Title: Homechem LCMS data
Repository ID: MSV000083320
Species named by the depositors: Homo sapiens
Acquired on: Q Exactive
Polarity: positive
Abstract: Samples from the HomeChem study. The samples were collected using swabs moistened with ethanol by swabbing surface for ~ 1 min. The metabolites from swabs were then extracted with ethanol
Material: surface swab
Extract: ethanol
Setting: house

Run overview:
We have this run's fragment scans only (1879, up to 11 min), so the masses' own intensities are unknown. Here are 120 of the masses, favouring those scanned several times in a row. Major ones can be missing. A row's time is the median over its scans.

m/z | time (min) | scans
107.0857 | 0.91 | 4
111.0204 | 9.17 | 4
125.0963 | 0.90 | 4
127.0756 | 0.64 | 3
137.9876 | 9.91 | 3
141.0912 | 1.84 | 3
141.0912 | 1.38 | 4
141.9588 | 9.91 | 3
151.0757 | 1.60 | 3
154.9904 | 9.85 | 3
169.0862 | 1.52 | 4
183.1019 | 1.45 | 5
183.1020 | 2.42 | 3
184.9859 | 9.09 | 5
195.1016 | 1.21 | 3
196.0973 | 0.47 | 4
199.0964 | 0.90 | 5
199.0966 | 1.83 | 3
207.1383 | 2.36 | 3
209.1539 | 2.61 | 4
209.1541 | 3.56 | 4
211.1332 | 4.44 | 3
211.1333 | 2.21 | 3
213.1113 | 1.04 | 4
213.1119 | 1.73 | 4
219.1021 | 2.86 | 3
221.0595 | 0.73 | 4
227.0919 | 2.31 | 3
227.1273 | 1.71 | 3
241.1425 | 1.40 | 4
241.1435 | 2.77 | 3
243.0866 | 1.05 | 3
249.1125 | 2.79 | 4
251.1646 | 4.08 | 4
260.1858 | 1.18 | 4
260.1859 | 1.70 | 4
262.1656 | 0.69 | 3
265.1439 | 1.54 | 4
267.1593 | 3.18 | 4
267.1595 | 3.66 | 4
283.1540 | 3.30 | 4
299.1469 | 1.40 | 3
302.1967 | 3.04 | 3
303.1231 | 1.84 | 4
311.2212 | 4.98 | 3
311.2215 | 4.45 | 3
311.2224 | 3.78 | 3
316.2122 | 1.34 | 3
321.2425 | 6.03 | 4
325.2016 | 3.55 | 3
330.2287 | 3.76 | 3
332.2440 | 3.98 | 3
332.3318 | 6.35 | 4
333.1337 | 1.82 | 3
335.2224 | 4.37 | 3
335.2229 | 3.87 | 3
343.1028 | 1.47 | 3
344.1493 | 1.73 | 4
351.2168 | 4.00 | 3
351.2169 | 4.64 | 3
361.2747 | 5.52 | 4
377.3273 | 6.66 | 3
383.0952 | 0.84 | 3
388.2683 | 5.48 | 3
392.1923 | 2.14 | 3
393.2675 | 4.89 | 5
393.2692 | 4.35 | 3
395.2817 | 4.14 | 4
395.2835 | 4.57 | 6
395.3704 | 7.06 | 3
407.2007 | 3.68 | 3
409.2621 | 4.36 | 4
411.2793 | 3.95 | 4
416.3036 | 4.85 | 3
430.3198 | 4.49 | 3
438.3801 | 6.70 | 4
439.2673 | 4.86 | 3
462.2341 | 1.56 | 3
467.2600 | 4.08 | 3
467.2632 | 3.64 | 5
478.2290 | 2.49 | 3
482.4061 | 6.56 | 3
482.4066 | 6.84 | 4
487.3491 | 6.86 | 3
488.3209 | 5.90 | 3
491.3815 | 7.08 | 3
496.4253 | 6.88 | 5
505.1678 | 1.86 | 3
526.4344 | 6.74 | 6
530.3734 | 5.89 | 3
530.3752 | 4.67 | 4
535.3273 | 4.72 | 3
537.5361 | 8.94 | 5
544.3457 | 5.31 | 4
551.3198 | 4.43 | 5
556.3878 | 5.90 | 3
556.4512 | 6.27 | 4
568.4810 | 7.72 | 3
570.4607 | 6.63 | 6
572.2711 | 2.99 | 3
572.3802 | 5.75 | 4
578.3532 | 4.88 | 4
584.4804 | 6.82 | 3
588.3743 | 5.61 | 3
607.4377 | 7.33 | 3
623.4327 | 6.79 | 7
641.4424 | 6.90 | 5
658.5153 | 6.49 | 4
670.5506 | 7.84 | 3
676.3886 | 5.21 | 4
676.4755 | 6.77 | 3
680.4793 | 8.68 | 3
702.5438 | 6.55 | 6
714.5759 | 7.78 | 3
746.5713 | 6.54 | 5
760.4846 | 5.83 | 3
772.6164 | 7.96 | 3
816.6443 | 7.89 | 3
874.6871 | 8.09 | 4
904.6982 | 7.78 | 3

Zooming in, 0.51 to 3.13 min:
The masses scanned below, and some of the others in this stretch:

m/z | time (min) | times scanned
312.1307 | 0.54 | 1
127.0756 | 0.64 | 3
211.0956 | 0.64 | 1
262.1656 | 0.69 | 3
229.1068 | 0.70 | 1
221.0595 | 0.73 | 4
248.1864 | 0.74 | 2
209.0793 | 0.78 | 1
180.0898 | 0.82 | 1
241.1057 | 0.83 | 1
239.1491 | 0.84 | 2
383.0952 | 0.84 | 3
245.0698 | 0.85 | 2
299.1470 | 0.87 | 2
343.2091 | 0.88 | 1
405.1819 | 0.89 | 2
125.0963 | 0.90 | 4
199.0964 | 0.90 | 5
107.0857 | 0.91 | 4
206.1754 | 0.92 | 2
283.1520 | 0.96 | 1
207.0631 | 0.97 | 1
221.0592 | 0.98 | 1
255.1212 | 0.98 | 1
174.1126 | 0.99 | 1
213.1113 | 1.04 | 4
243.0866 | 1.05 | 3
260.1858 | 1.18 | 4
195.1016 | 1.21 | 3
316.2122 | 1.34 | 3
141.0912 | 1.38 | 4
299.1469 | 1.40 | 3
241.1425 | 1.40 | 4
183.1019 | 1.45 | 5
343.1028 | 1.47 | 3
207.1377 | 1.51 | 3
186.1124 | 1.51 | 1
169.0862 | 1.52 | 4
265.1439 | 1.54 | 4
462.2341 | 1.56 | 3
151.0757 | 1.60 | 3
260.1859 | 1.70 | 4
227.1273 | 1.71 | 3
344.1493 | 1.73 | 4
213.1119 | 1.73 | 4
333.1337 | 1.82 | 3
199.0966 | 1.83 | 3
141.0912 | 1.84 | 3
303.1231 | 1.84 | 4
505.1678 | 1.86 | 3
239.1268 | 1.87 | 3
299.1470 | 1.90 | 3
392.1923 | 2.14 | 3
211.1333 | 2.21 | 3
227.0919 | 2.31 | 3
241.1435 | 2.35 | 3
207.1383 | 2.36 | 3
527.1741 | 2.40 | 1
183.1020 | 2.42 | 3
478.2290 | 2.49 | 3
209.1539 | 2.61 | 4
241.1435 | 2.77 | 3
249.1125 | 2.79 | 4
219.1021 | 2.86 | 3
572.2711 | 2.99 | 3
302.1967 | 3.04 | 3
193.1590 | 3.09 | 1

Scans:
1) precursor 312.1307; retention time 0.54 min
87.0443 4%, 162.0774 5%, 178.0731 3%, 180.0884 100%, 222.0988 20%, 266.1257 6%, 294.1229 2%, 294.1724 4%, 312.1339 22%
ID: C12H18N5O5+; most likely C12H17N5O5 as [M+H]+. No structure assigned. Confidence 0.97. Likely class: Purine nucleosides.
Peak assignments: 312.1339: C12H18N5O5+ (precursor) | 266.1257: C11H16N5O3+ (CH2O2 lost) | 222.0988: C9H12N5O2+ (C3H6O3 lost) | 180.0884: C7H10N5O+ (C5H8O4 lost) | 162.0774: C7H8N5+ (C5H10O5 lost) | 87.0443: C4H7O2+

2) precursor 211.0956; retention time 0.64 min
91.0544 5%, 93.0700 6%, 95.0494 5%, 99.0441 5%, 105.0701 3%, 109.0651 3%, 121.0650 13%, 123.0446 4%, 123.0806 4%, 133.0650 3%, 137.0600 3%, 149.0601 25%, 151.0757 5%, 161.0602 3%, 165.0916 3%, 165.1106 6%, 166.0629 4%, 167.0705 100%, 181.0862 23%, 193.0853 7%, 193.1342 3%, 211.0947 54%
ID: Ion formula probably C9H16NaO4+. This scan alone may not settle the call.

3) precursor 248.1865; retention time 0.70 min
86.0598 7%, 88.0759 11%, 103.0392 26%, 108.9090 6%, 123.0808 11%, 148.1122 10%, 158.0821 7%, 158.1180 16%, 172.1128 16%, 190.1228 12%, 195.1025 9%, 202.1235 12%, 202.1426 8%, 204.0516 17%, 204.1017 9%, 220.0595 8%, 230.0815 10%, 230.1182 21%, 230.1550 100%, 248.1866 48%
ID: Ion formula probably C12H26NO4+. This scan alone may not settle the call.

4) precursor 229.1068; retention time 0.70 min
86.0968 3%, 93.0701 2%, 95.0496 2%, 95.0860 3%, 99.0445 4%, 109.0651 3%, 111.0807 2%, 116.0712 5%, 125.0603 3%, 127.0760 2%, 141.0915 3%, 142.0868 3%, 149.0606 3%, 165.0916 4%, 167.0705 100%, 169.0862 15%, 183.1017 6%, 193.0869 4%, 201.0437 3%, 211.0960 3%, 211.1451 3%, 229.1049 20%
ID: C11H17O5+; most likely C11H16O5 as [M+H]+. No structure assigned. This scan alone may not settle the call. Confidence 0.90.
Peak assignments: 229.1049: C11H17O5+ (precursor) | 183.1017: C10H15O3+ (CH2O2 lost) | 169.0862: C9H13O3+ (C2H4O2 lost) | 167.0705: C9H11O3+ (C2H6O2 lost) | 165.0916: C10H13O2+ (CH2O2 + H2O lost) | 99.0445: C5H7O2+ (C6H10O3 lost)
Chance of each structure for C11H16O5 [M+H]+: 3-(4-hydroxy-3,5-dimethoxyphenyl)propane-1,2-diol, COc1cc(CC(O)CO)cc(OC)c1O 0.40 | chlamydospordiol, COc1cc(=O)oc(C(C)C(C)O)c1CO 0.03 | not listed 0.57

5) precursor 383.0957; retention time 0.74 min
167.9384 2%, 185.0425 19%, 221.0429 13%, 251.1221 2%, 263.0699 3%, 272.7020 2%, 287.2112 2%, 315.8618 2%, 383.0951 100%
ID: Likely COc1cc(C(=O)OC2OC(CO)C(O)C(O)C2O)cc(O)c1OC or a close isomer (C15H20O10, [M+Na]+). This scan alone may not settle the call. Confidence 0.71.
Peak assignments: 383.0951: C15H20NaO10+ (precursor) | 221.0429: C9H10NaO5+ (C6H10O5 lost) | 185.0425: C6H10NaO5+ (C9H10O5 lost)

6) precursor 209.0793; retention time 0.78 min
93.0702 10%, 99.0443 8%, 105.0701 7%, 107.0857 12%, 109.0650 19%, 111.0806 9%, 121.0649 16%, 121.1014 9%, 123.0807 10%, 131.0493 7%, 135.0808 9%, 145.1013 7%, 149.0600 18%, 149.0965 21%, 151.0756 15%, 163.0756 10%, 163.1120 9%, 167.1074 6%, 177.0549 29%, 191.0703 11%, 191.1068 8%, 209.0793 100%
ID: C9H14NaO4+; most likely C9H14O4 as [M+Na]+. No structure assigned. Another ion of the same compound would help confirm this. Confidence 0.87.
Peak assignments: 209.0793: C9H14NaO4+ (precursor) | 151.0756: C9H11O2+ | 149.0600: C9H9O2+ | 131.0493: C9H7O+ | 121.0649: C8H9O+ | 111.0806: C7H11O+ (C2H3NaO3 lost) | 109.0650: C7H9O+ (C2H5NaO3 lost) | 107.0857: C8H11+ (CH3NaO4 lost) | 105.0701: C8H9+ | 99.0443: C5H7O2+ (C4H7NaO2 lost) | 93.0702: C7H9+ (C2H5NaO4 lost)

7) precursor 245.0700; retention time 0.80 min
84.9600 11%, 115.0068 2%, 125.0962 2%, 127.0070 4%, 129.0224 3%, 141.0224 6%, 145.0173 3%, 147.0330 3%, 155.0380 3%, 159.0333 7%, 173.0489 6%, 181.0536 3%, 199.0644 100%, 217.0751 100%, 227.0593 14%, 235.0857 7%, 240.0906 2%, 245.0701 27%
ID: Likely metal adduct ion. Confidence 0.85.

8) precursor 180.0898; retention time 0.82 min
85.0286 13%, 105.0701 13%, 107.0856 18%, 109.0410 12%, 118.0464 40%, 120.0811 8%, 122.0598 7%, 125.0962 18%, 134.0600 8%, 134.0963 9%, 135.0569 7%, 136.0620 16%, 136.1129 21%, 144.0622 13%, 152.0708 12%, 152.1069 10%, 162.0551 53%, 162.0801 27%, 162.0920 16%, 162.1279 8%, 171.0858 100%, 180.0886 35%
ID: Neutral losses: H2O to 162.0801. Small ions: 152.0708 C8H10NO2+, 136.0620 C5H6N5+, 134.0963 C9H12N+, 120.0811 C8H10N+, 107.0856 C8H11+, 105.0701 C8H9+. Commonly read as 136.0620 (protonated adenine), though other structures fit.

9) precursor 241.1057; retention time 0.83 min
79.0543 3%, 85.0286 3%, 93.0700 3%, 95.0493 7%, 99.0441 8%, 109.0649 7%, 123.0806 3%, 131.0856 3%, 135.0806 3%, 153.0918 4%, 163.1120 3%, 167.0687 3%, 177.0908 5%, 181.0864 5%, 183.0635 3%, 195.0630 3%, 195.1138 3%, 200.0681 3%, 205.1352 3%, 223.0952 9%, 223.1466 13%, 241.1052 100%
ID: Neutral losses: H2O to 223.0952, C2H6O to 195.0630. Small ions: 163.1120 C11H15O+, 131.0856 C10H11+, 109.0649 C7H9O+, 99.0441 C5H7O2+, 95.0493 C6H7O+, 93.0700 C7H9+, 85.0286 C4H5O2+, 79.0543 C6H7+.

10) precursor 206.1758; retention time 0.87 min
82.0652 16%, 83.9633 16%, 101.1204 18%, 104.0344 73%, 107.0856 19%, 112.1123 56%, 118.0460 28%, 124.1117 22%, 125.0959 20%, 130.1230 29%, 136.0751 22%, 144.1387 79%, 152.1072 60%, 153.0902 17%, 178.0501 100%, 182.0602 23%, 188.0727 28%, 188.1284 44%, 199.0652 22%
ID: Ion formula probably C10H24NO3+.

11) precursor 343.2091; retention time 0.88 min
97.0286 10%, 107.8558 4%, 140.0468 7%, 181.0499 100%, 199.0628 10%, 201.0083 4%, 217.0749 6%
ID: Ion formula probably C16H32NaO6+. This scan alone may not settle the call.

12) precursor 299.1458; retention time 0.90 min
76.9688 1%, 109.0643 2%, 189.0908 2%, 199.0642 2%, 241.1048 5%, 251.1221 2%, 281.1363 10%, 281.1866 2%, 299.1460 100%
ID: Ion formula probably C13H24NaO6+. Confidence 0.56.
Peak assignments: 299.1460: C13H24NaO6+ (precursor) | 281.1363: C13H22NaO5+ (H2O lost) | 241.1048: C10H18NaO5+ (C3H6O lost) | 189.0908: C12H13O2+ | 109.0643: C7H9O+

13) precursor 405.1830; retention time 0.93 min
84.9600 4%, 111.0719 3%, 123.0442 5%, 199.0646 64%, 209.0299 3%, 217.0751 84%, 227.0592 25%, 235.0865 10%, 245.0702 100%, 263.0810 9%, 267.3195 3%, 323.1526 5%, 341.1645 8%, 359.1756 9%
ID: Candidate ion formulas, none certain: C19H30N2NaO4S+ 0.09.

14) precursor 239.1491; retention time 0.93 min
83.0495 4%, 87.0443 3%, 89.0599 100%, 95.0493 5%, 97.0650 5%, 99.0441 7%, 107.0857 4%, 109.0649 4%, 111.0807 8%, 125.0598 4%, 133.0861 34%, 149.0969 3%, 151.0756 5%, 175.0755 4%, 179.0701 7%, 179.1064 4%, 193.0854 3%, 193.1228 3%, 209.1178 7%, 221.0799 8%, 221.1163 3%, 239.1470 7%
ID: Likely pentaethylene glycol, OCCOCCOCCOCCOCCO (C10H22O6, [M+H]+). Confidence 0.85.
Peak assignments: 239.1470: C10H23O6+ (precursor) | 151.0756: C9H11O2+ | 111.0807: C7H11O+ | 109.0649: C7H9O+ | 99.0441: C5H7O2+ | 97.0650: C6H9O+ | 95.0493: C6H7O+ | 89.0599: C4H9O2+ (C6H14O4 lost) | 83.0495: C5H7O+
Chance of each structure for C10H22O6 [M+H]+: pentaethylene glycol, OCCOCCOCCOCCOCCO 0.85 | not listed 0.15

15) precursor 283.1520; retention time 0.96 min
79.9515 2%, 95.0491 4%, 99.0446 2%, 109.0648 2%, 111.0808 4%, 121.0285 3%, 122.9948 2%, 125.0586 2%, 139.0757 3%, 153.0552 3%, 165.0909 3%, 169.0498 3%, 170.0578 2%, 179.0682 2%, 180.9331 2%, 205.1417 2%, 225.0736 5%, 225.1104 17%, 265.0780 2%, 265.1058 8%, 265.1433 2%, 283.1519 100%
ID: Ion formula probably C13H24NaO5+. Confidence 0.51.
Peak assignments: 283.1519: C13H24NaO5+ (precursor) | 225.1104: C10H18NaO4+ (C3H6O lost) | 225.0736: C9H14NaO5+ (C4H10 lost) | 179.0682: C8H12NaO3+ (C5H12O2 lost) | 165.0909: C10H13O2+ | 153.0552: C8H9O3+ | 139.0757: C8H11O2+ | 121.0285: C7H5O2+ | 111.0808: C7H11O+ (C6H13NaO4 lost) | 109.0648: C7H9O+ | 99.0446: C5H7O2+ (C8H17NaO3 lost) | 95.0491: C6H7O+

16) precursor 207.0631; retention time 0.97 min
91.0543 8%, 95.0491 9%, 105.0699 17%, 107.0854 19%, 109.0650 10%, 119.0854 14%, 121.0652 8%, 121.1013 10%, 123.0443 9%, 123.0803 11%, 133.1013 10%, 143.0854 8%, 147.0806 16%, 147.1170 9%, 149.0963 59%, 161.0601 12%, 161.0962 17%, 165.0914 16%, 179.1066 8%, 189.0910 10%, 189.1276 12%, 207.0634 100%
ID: Ion formula probably C9H12NaO4+. Another ion of the same compound would help confirm this.

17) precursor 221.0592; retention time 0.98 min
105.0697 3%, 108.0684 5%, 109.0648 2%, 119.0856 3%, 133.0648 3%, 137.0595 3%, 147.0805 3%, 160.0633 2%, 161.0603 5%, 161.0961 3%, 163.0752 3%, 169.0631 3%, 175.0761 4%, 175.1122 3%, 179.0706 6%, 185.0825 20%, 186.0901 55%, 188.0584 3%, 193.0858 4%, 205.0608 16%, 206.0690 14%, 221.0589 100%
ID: C10H10ClN4+; most likely C10H9ClN4 as [M+H]+. No structure assigned. This scan alone may not settle the call. Confidence 0.78.
Peak assignments: 221.0589: C10H10ClN4+ (precursor) | 186.0901: C10H10N4+• | 185.0825: C10H9N4+ (HCl lost) | 105.0697: C8H9+ (C2HClN4 lost)

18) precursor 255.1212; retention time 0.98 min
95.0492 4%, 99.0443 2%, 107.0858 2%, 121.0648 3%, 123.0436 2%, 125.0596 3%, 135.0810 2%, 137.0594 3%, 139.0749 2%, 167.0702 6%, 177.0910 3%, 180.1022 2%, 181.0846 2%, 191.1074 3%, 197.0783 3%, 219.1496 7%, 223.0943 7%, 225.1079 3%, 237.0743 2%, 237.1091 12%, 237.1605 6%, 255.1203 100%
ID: Ion formula probably C11H20NaO5+. Confidence 0.56.
Peak assignments: 255.1203: C11H20NaO5+ (precursor) | 237.1091: C11H18NaO4+ (H2O lost) | 223.0943: C10H16NaO4+ (CH4O lost) | 197.0783: C8H14NaO4+ (C3H6O lost) | 181.0846: C8H14NaO3+ (C3H6O2 lost) | 177.0910: C11H13O2+ | 167.0702: C9H11O3+ | 139.0749: C8H11O2+ | 137.0594: C8H9O2+ | 125.0596: C7H9O2+ | 123.0436: C7H7O2+ | 121.0648: C8H9O+ | 107.0858: C8H11+ | 99.0443: C5H7O2+ (C6H13NaO3 lost) | 95.0492: C6H7O+
Chance of each structure for C11H20O5 [M+Na]+: CCOC(=O)CC(C)(O)C1COC(C)(C)O1 0.10 | not listed 0.90

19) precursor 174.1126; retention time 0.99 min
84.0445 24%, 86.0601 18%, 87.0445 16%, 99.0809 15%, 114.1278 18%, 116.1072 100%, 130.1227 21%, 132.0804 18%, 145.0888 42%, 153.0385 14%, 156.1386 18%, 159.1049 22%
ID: Ion formula probably C8H16NO3+. Confidence 0.83.
Peak assignments: 130.1227: C7H16NO+ (CO2 lost) | 116.1072: C6H14NO+ (C2H2O2 lost) | 99.0809: C6H11O+ (C2H5NO2 lost) | 87.0445: C4H7O2+ (C4H9NO lost) | 86.0601: C4H8NO+ (C4H8O2 lost) | 84.0445: C4H6NO+ (C4H10O2 lost)

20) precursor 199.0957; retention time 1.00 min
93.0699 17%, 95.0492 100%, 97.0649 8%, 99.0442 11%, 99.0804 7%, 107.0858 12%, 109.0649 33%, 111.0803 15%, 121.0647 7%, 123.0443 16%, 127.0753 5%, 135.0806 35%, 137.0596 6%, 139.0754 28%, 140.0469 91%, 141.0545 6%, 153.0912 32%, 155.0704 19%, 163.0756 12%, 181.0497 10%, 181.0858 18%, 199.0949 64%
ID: Neutral losses: H2O to 181.0858, 2 H2O to 163.0756, CH2O2 to 153.0912, C2H4O2 to 139.0754. Small ions: 155.0704 C8H11O3+, 123.0443 C7H7O2+, 109.0649 C7H9O+, 107.0858 C8H11+, 99.0442 C5H7O2+, 97.0649 C6H9O+, 95.0492 C6H7O+, 93.0699 C7H9+. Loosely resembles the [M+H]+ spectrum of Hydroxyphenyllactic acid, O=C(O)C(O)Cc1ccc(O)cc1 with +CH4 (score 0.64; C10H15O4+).

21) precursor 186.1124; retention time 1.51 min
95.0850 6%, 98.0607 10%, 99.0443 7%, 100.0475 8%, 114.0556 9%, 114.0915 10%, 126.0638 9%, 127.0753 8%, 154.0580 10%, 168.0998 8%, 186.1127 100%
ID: C9H16NO3+; most likely C9H15NO3 as [M+H]+. No structure assigned. Confidence 0.92.
Peak assignments: 186.1127: C9H16NO3+ (precursor) | 127.0753: C7H11O2+ (C2H5NO lost) | 114.0915: C6H12NO+ (C3H4O2 lost) | 114.0556: C5H8NO2+ (C4H8O lost) | 99.0443: C5H7O2+ (C4H9NO lost) | 98.0607: C5H8NO+ (C4H8O2 lost) | 95.0850: C7H11+ (C2H5NO3 lost)

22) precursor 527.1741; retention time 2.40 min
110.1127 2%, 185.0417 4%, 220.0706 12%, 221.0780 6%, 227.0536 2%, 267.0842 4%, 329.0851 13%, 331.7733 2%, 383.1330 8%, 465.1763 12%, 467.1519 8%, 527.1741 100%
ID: C22H32NaO13+; most likely C22H32O13 as [M+Na]+. No structure assigned. Confidence 0.97. Likely class: Saccharolipids.
Peak assignments: 527.1741: C22H32NaO13+ (precursor) | 467.1519: C20H28NaO11+ (C2H4O2 lost) | 329.0851: C12H18NaO9+ (C10H14O4 lost) | 267.0842: C11H16NaO6+ | 227.0536: C8H12NaO6+ | 221.0780: C10H14NaO4+ | 220.0706: C10H13NaO4+• | 185.0417: C6H10NaO5+
Chance of each structure for C22H32O13 [M+Na]+: COc1cc(CCO)cc(OC)c1OC1OC(COC(=O)CC(C)(O)CC(=O)O)C(O)C(O)C1O (in silico) 0.10 | COc1cc(CC(O)CO)ccc1OC1OC(COC(=O)CC(C)(O)CC(=O)O)C(O)C(O)C1O (in silico) 0.04 | not listed 0.86

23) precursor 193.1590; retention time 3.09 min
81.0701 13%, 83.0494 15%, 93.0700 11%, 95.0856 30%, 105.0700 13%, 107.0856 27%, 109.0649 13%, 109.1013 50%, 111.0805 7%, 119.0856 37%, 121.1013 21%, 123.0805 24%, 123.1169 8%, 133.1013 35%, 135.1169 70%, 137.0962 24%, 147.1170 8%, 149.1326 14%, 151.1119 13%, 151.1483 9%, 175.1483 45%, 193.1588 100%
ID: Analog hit: alpha-Cyperone | C=C(C)C1C=C2C(C)C(=O)CCC2(C)CC1 | [M+H]+ | delta -26.0157 | -C2H2. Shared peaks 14, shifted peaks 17. So [M+H]+ of C13H20O. Reads as C2H2 fewer. The scaffold is a hypothesis.
Peak assignments: 193.1588: C13H21O+ (precursor) | 175.1483: C13H19+ (H2O lost) | 151.1483: C11H19+ (C2H2O lost) | 151.1119: C10H15O+ (C3H6 lost) | 149.1326: C11H17+ (C2H4O lost) | 147.1170: C11H15+ (C2H6O lost) | 137.0962: C9H13O+ (C4H8 lost) | 135.1169: C10H15+ (C3H6O lost) | 123.1169: C9H15+ (C4H6O lost) | 119.0856: C9H11+ (C4H10O lost) | 111.0805: C7H11O+ (C6H10 lost) | 109.1013: C8H13+ (C5H8O lost) | 109.0649: C7H9O+ (C6H12 lost) | 107.0856: C8H11+ (C5H10O lost) | 105.0700: C8H9+ (C5H12O lost) | 95.0856: C7H11+ (C6H10O lost) | 93.0700: C7H9+ (C6H12O lost) | 83.0494: C5H7O+ (C8H14 lost) | 81.0701: C6H9+ (C7H12O lost)

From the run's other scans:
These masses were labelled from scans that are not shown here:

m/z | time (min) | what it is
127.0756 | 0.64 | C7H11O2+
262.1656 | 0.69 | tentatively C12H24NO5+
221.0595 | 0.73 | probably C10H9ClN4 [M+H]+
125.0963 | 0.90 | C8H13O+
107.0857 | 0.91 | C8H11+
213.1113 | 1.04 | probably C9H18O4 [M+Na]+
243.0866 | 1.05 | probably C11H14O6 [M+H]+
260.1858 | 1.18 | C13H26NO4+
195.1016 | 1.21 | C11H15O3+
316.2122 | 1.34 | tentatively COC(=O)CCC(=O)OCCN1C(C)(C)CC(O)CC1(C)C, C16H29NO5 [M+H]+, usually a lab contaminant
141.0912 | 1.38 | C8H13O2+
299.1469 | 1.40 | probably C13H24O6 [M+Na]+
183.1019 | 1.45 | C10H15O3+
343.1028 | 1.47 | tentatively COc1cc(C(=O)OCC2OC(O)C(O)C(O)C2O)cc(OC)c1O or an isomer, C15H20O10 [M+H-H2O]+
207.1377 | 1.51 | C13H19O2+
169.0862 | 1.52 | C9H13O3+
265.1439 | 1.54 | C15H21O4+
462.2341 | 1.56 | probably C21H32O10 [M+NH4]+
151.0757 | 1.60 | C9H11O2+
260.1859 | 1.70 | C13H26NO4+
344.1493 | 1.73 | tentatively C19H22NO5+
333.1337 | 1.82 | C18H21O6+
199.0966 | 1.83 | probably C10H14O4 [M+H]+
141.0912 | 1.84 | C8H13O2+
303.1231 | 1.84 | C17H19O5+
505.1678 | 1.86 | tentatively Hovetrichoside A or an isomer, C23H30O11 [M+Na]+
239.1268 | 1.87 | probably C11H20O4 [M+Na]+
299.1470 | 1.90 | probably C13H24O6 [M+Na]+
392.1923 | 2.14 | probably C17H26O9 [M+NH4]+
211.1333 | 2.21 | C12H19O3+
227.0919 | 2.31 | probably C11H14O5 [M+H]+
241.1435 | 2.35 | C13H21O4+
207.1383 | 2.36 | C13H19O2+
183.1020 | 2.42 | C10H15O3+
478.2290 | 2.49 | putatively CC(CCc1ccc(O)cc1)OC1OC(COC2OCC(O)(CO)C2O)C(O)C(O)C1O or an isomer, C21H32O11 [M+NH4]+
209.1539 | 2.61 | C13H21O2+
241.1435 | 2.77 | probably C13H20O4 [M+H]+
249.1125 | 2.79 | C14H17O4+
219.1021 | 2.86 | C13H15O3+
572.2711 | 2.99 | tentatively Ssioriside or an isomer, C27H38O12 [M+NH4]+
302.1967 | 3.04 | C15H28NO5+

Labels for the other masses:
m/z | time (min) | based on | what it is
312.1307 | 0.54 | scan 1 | probably C12H17N5O5 [M+H]+
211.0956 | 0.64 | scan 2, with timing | tentatively C9H16NaO4+, though it may just be [M+H-H2O]+ of the molecule that gives 229.1068 (C11H16O5)
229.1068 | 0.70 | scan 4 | probably C11H16O5 [M+H]+
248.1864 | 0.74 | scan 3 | tentatively C12H26NO4+
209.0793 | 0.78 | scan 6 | probably C9H14O4 [M+Na]+
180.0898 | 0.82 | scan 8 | unknown
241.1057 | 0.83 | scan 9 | unknown
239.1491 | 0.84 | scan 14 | likely pentaethylene glycol, C10H22O6 [M+H]+, usually a lab contaminant
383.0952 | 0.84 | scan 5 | likely COc1cc(C(=O)OC2OC(CO)C(O)C(O)C2O)cc(O)c1OC or an isomer, C15H20O10 [M+Na]+
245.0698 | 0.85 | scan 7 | probably a metal adduct ion
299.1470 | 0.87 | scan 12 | tentatively C13H24NaO6+
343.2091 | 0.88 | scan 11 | tentatively C16H32NaO6+
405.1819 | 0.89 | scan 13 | unknown
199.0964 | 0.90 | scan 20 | unknown
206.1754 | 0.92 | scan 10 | tentatively C10H24NO3+
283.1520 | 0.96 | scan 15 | tentatively C13H24NaO5+
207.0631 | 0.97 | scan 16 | tentatively C9H12NaO4+
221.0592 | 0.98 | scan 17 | probably C10H9ClN4 [M+H]+
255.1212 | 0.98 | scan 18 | tentatively C11H20NaO5+
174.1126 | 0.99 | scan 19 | tentatively C8H16NO3+
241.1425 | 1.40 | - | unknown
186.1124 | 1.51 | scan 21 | probably C9H15NO3 [M+H]+
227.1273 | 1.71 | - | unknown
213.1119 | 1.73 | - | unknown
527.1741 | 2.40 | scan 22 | probably C22H32O13 [M+Na]+
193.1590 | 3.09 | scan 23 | probably C13H20O [M+H]+